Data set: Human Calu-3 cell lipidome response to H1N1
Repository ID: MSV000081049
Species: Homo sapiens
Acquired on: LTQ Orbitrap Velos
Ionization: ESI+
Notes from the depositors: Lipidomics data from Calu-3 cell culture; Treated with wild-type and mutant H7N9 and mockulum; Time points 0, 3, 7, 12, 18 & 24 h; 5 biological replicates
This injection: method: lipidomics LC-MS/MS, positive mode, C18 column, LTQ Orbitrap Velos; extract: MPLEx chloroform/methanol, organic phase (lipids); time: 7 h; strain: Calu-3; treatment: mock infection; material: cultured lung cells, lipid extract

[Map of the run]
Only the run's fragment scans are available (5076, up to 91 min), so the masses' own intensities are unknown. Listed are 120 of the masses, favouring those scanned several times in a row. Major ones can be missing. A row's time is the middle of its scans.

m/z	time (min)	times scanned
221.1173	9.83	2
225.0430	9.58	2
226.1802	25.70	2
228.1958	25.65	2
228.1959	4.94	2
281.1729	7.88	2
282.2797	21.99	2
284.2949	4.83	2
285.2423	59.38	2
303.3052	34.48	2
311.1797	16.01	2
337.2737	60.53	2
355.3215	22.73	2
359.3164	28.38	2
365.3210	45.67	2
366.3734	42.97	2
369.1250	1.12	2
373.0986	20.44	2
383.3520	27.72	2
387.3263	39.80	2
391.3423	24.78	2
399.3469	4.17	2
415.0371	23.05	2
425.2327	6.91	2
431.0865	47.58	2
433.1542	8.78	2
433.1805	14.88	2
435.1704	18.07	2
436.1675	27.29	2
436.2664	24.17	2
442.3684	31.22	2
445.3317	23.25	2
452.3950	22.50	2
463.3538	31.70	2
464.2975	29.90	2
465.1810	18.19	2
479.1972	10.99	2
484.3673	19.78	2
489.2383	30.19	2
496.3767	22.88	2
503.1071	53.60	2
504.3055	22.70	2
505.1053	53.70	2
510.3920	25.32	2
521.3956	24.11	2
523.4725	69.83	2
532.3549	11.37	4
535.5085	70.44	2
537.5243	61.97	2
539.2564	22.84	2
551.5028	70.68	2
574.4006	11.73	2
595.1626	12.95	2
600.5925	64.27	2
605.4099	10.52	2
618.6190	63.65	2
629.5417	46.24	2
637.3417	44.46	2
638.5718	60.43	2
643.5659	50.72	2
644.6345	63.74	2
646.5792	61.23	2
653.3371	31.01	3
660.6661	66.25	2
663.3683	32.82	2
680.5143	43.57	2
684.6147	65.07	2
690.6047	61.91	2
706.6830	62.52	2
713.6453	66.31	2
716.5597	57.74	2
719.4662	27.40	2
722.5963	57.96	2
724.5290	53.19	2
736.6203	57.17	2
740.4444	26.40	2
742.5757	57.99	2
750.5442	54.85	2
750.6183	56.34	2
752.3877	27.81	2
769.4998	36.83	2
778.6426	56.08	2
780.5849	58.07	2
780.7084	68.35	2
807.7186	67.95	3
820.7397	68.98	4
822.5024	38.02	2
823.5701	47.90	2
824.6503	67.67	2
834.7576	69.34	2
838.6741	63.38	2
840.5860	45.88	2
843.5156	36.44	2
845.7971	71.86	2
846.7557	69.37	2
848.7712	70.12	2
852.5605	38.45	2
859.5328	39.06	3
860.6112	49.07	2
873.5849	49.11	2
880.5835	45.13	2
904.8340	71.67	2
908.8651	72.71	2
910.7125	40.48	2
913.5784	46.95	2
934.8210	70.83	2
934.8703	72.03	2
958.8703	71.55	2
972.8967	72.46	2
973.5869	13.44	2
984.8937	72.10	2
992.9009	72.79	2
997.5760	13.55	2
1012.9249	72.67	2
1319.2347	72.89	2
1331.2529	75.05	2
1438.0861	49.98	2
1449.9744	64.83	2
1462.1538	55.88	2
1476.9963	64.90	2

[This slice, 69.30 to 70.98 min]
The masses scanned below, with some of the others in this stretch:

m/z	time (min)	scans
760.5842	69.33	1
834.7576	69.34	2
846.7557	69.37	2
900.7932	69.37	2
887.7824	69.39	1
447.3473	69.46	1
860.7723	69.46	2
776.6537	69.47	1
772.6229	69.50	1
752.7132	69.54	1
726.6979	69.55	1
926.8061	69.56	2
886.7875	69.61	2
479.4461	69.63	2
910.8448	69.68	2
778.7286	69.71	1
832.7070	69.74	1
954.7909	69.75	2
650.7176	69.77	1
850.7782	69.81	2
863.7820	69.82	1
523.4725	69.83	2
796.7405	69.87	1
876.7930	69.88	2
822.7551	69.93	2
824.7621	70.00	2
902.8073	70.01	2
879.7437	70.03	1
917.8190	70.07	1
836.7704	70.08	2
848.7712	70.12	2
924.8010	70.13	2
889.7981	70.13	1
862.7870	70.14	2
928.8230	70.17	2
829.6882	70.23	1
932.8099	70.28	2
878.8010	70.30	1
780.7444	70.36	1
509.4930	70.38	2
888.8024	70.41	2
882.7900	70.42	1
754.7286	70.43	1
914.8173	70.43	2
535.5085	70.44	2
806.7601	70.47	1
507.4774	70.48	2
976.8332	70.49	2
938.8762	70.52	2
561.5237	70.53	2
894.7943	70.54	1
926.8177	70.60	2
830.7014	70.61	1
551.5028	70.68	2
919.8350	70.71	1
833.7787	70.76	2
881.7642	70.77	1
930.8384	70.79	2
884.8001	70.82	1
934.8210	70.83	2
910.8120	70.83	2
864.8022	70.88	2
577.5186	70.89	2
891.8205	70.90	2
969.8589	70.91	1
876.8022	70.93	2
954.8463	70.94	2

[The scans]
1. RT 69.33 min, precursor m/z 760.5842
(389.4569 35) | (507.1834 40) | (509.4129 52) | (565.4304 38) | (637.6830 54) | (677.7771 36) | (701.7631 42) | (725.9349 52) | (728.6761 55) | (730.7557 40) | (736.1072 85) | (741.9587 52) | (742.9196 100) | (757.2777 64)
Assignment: Tentative composition C42H83NO8P+.

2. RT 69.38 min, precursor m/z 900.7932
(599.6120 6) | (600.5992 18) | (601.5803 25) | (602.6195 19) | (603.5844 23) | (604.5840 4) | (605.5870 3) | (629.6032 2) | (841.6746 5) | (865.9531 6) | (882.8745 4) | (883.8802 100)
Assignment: Tentative composition C57H104NO6+. The selected precursor is its M+2 isotope peak.

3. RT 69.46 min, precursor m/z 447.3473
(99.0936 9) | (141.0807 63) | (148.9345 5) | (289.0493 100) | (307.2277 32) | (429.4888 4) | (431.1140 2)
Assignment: Tentative composition C28H47O4+. This scan alone may not settle the call. Some main peaks are unassigned, so the spectrum may be mixed.

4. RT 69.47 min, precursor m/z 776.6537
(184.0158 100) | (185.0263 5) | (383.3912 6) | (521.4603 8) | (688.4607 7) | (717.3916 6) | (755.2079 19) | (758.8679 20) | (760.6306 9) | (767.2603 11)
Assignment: A weak lead: PC O-36:0, C44H90NO7P, [M+H]+. Confidence 0.55.
Peak formulas, by exact mass: 184.0158 C7H7NO3P+

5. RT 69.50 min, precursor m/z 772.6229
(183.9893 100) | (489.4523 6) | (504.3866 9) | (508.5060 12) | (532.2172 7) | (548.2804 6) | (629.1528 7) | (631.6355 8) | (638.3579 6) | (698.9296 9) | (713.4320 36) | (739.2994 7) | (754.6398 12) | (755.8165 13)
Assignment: Tentative composition C44H87NO7P+.

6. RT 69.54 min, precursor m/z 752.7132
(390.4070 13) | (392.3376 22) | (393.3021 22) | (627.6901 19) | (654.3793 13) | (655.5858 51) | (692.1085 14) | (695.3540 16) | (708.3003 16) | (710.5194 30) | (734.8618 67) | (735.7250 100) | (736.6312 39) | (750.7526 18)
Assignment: Tentative composition C47H94NO5+. This scan alone may not settle the call. Some main peaks are unassigned, so the spectrum may be mixed.

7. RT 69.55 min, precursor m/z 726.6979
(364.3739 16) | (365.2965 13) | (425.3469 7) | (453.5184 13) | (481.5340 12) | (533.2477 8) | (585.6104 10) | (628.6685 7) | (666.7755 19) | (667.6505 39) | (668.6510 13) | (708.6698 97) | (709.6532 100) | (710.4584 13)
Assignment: Tentative composition C45H92NO5+. This scan alone may not settle the call.

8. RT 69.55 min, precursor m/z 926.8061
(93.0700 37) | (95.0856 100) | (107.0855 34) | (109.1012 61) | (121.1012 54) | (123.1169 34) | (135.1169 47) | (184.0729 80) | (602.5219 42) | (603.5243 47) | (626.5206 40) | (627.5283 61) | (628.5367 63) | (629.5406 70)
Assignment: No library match. No formula scored well. By mass alone: 135.1169 C10H15+, 123.1169 C9H15+, 121.1012 C9H13+, 109.1012 C8H13+, 107.0855 C8H11+, 95.0856 C7H11+, 93.0700 C7H9+.

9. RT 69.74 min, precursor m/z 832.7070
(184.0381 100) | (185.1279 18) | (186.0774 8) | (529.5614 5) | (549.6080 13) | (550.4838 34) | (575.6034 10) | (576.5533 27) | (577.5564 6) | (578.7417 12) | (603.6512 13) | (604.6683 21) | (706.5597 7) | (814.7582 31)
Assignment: Tentative composition C48H97NO7P+. The selected precursor is its M+2 isotope peak.

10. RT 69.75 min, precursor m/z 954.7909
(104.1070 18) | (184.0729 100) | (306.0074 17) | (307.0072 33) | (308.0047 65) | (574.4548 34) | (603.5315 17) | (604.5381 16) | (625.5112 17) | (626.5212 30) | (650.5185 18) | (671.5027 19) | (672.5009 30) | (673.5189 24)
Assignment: A weak lead: PS O-50:1, C56H110NO9P, [M+H-H2O]+.

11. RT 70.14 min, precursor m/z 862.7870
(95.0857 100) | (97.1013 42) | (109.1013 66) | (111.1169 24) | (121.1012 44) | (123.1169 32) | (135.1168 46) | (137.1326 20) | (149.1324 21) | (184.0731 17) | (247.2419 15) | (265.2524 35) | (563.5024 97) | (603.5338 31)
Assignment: Level 3: TG 51:2 | C54H100O6 | [M+NH4]+.
Peak formulas, by exact mass: 603.5338 C39H71O4+ | 563.5024 C36H67O4+ | 265.2524 C18H33O+ | 247.2419 C18H31+ | 149.1324 C11H17+ | 137.1326 C10H17+ | 135.1168 C10H15+ | 123.1169 C9H15+ | 121.1012 C9H13+ | 111.1169 C8H15+ | 109.1013 C8H13+ | 97.1013 C7H13+ | 95.0857 C7H11+

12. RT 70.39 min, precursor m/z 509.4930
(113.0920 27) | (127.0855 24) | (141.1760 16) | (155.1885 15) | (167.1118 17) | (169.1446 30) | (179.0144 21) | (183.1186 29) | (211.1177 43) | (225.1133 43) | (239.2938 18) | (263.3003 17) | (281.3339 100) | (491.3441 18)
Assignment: Tentative composition C33H65O3+. This scan alone may not settle the call.

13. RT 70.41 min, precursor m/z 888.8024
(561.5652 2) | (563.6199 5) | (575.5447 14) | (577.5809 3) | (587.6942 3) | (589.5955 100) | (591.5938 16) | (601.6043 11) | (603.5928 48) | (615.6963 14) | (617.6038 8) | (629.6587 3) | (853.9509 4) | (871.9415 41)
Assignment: Tentative composition C56H106NO6+.

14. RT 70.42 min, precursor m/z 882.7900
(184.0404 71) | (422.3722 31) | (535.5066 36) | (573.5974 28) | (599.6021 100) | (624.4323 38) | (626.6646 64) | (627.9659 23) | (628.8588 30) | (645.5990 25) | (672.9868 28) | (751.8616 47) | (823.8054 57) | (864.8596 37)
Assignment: Tentative composition C57H104NO5+. This scan alone may not settle the call.

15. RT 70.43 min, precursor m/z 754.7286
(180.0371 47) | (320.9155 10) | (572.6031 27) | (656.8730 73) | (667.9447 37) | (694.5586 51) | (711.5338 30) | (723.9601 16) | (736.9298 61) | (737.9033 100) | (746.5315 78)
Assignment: Tentative composition C47H96NO5+. This scan alone may not settle the call.

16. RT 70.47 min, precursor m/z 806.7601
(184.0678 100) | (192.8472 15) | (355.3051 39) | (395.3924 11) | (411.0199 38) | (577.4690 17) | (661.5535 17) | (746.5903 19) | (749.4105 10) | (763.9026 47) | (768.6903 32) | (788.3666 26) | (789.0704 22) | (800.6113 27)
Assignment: Tentative composition C51H100NO5+. This scan alone may not settle the call.

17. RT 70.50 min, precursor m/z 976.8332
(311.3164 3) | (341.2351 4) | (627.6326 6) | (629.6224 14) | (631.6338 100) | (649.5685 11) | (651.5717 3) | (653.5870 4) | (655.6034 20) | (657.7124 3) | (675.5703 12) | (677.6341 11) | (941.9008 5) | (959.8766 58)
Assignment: Tentative composition C63H110NO6+. This scan alone may not settle the call.

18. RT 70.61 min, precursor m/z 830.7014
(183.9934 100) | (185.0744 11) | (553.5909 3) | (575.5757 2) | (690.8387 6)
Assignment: Tentative composition C48H97NO7P+. This scan alone may not settle the call.

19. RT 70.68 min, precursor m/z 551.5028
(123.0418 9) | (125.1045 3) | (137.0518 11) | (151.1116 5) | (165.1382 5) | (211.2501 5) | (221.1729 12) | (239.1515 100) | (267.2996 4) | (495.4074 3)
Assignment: Ion formula C35H67O4+; adduct and structure open. This scan alone may not settle the call.

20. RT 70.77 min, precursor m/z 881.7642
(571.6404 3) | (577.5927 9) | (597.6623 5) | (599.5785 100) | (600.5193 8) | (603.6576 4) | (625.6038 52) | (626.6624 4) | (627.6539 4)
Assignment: Tentative composition C57H101O6+.
Peak formulas, by exact mass: 599.5785 C41H75O2+ | 577.5927 C39H77O2+

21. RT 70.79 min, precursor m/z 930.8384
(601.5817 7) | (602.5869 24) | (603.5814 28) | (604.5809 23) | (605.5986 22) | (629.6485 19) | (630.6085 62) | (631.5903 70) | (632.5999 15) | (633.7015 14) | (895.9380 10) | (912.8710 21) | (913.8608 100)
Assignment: Tentative composition C59H110NO6+. The selected precursor is its M+2 isotope peak.

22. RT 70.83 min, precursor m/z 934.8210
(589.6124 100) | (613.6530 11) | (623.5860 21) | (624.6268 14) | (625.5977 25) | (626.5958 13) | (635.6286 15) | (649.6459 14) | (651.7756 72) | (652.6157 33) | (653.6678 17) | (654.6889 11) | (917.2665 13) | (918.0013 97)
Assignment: Tentative composition C61H108NO5+. This scan alone may not settle the call.

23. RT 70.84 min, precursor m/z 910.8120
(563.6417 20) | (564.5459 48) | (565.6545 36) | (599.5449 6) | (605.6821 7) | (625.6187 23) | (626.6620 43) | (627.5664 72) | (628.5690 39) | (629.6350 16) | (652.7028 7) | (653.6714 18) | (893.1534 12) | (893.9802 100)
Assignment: Tentative composition C59H106NO5+. The selected precursor is its M+2 isotope peak.

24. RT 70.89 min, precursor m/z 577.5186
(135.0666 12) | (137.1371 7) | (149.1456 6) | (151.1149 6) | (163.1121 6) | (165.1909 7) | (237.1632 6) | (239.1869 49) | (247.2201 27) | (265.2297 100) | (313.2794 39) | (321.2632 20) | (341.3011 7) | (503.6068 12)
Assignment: Ion formula C37H69O4+; adduct and structure open. This scan alone may not settle the call.

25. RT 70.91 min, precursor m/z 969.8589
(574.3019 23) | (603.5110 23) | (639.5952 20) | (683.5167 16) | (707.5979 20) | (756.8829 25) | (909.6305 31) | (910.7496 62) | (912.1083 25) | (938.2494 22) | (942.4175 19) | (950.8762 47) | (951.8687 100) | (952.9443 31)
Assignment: Tentative composition C61H113N2O6+. This ion alone may not settle the call.

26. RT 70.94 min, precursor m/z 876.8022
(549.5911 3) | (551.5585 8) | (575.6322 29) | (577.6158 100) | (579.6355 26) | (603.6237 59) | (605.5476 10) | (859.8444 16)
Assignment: Ion formula C55H106NO6+; adduct and structure open. This scan alone may not settle the call.

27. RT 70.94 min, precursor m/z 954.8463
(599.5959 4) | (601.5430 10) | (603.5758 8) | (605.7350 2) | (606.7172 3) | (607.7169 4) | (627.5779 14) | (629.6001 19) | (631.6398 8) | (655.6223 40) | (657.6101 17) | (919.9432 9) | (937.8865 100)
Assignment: Ion formula C61H112NO6+; adduct and structure open. This scan alone may not settle the call. Some main peaks are unassigned, so the spectrum may be mixed.

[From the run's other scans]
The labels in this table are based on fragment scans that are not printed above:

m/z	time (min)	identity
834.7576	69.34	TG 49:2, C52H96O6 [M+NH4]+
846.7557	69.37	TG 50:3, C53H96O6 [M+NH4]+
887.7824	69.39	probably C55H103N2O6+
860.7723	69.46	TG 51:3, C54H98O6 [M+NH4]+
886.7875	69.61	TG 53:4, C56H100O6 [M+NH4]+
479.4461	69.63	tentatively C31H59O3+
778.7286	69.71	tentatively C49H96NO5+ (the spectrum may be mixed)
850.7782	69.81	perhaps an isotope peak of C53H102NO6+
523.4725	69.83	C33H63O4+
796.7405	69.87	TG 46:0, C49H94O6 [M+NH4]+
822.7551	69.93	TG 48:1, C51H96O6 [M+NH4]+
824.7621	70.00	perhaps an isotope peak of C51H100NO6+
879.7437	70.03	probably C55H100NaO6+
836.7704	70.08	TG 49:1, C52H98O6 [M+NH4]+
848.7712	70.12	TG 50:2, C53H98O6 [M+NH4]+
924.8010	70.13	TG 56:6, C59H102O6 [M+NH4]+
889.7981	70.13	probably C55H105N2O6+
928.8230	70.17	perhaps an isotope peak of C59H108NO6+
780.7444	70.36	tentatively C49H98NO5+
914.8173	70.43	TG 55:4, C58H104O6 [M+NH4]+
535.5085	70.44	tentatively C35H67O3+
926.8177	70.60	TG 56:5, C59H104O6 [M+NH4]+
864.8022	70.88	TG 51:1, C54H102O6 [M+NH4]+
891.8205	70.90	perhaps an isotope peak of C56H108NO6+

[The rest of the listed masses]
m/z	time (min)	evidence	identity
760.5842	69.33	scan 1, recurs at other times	tentatively C42H83NO8P+ (perhaps background, or a peak's tail)
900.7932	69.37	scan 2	perhaps an isotope peak of C57H104NO6+
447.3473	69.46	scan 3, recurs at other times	tentatively C28H47O4+ (the spectrum may be mixed) (perhaps background, or a peak's tail)
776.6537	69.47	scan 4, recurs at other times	tentatively PC O-36:0, C44H90NO7P [M+H]+ (perhaps background, or a peak's tail)
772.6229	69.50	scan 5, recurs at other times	tentatively C44H87NO7P+ (perhaps background, or a peak's tail)
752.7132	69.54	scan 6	tentatively C47H94NO5+ (the spectrum may be mixed)
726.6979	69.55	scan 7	tentatively C45H92NO5+
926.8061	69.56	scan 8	not assigned
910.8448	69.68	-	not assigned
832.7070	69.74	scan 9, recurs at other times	perhaps an isotope peak of C48H97NO7P+ (perhaps background, or a peak's tail)
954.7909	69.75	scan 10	tentatively PS O-50:1, C56H110NO9P [M+H-H2O]+
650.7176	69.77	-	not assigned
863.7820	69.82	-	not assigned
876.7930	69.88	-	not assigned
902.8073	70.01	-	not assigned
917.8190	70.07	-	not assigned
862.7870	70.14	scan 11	TG 51:2, C54H100O6 [M+NH4]+
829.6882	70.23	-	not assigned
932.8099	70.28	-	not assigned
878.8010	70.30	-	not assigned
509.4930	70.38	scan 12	tentatively C33H65O3+
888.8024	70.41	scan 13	tentatively C56H106NO6+
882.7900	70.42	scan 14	tentatively C57H104NO5+
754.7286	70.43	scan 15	tentatively C47H96NO5+
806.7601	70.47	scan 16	tentatively C51H100NO5+
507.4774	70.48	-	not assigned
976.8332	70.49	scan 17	tentatively C63H110NO6+
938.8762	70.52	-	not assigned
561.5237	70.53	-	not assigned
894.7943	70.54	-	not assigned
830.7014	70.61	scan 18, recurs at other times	tentatively C48H97NO7P+ (perhaps background, or a peak's tail)
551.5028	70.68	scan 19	probably C35H67O4+
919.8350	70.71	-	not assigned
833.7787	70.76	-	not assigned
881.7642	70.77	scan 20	tentatively C57H101O6+
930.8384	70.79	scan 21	perhaps an isotope peak of C59H110NO6+
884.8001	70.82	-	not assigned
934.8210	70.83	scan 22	tentatively C61H108NO5+
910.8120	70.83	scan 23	perhaps an isotope peak of C59H106NO5+
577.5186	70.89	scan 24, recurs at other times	probably C37H69O4+ (perhaps background, or a peak's tail)
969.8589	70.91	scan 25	tentatively C61H113N2O6+
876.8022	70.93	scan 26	probably C55H106NO6+
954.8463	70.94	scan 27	probably C61H112NO6+ (the spectrum may be mixed)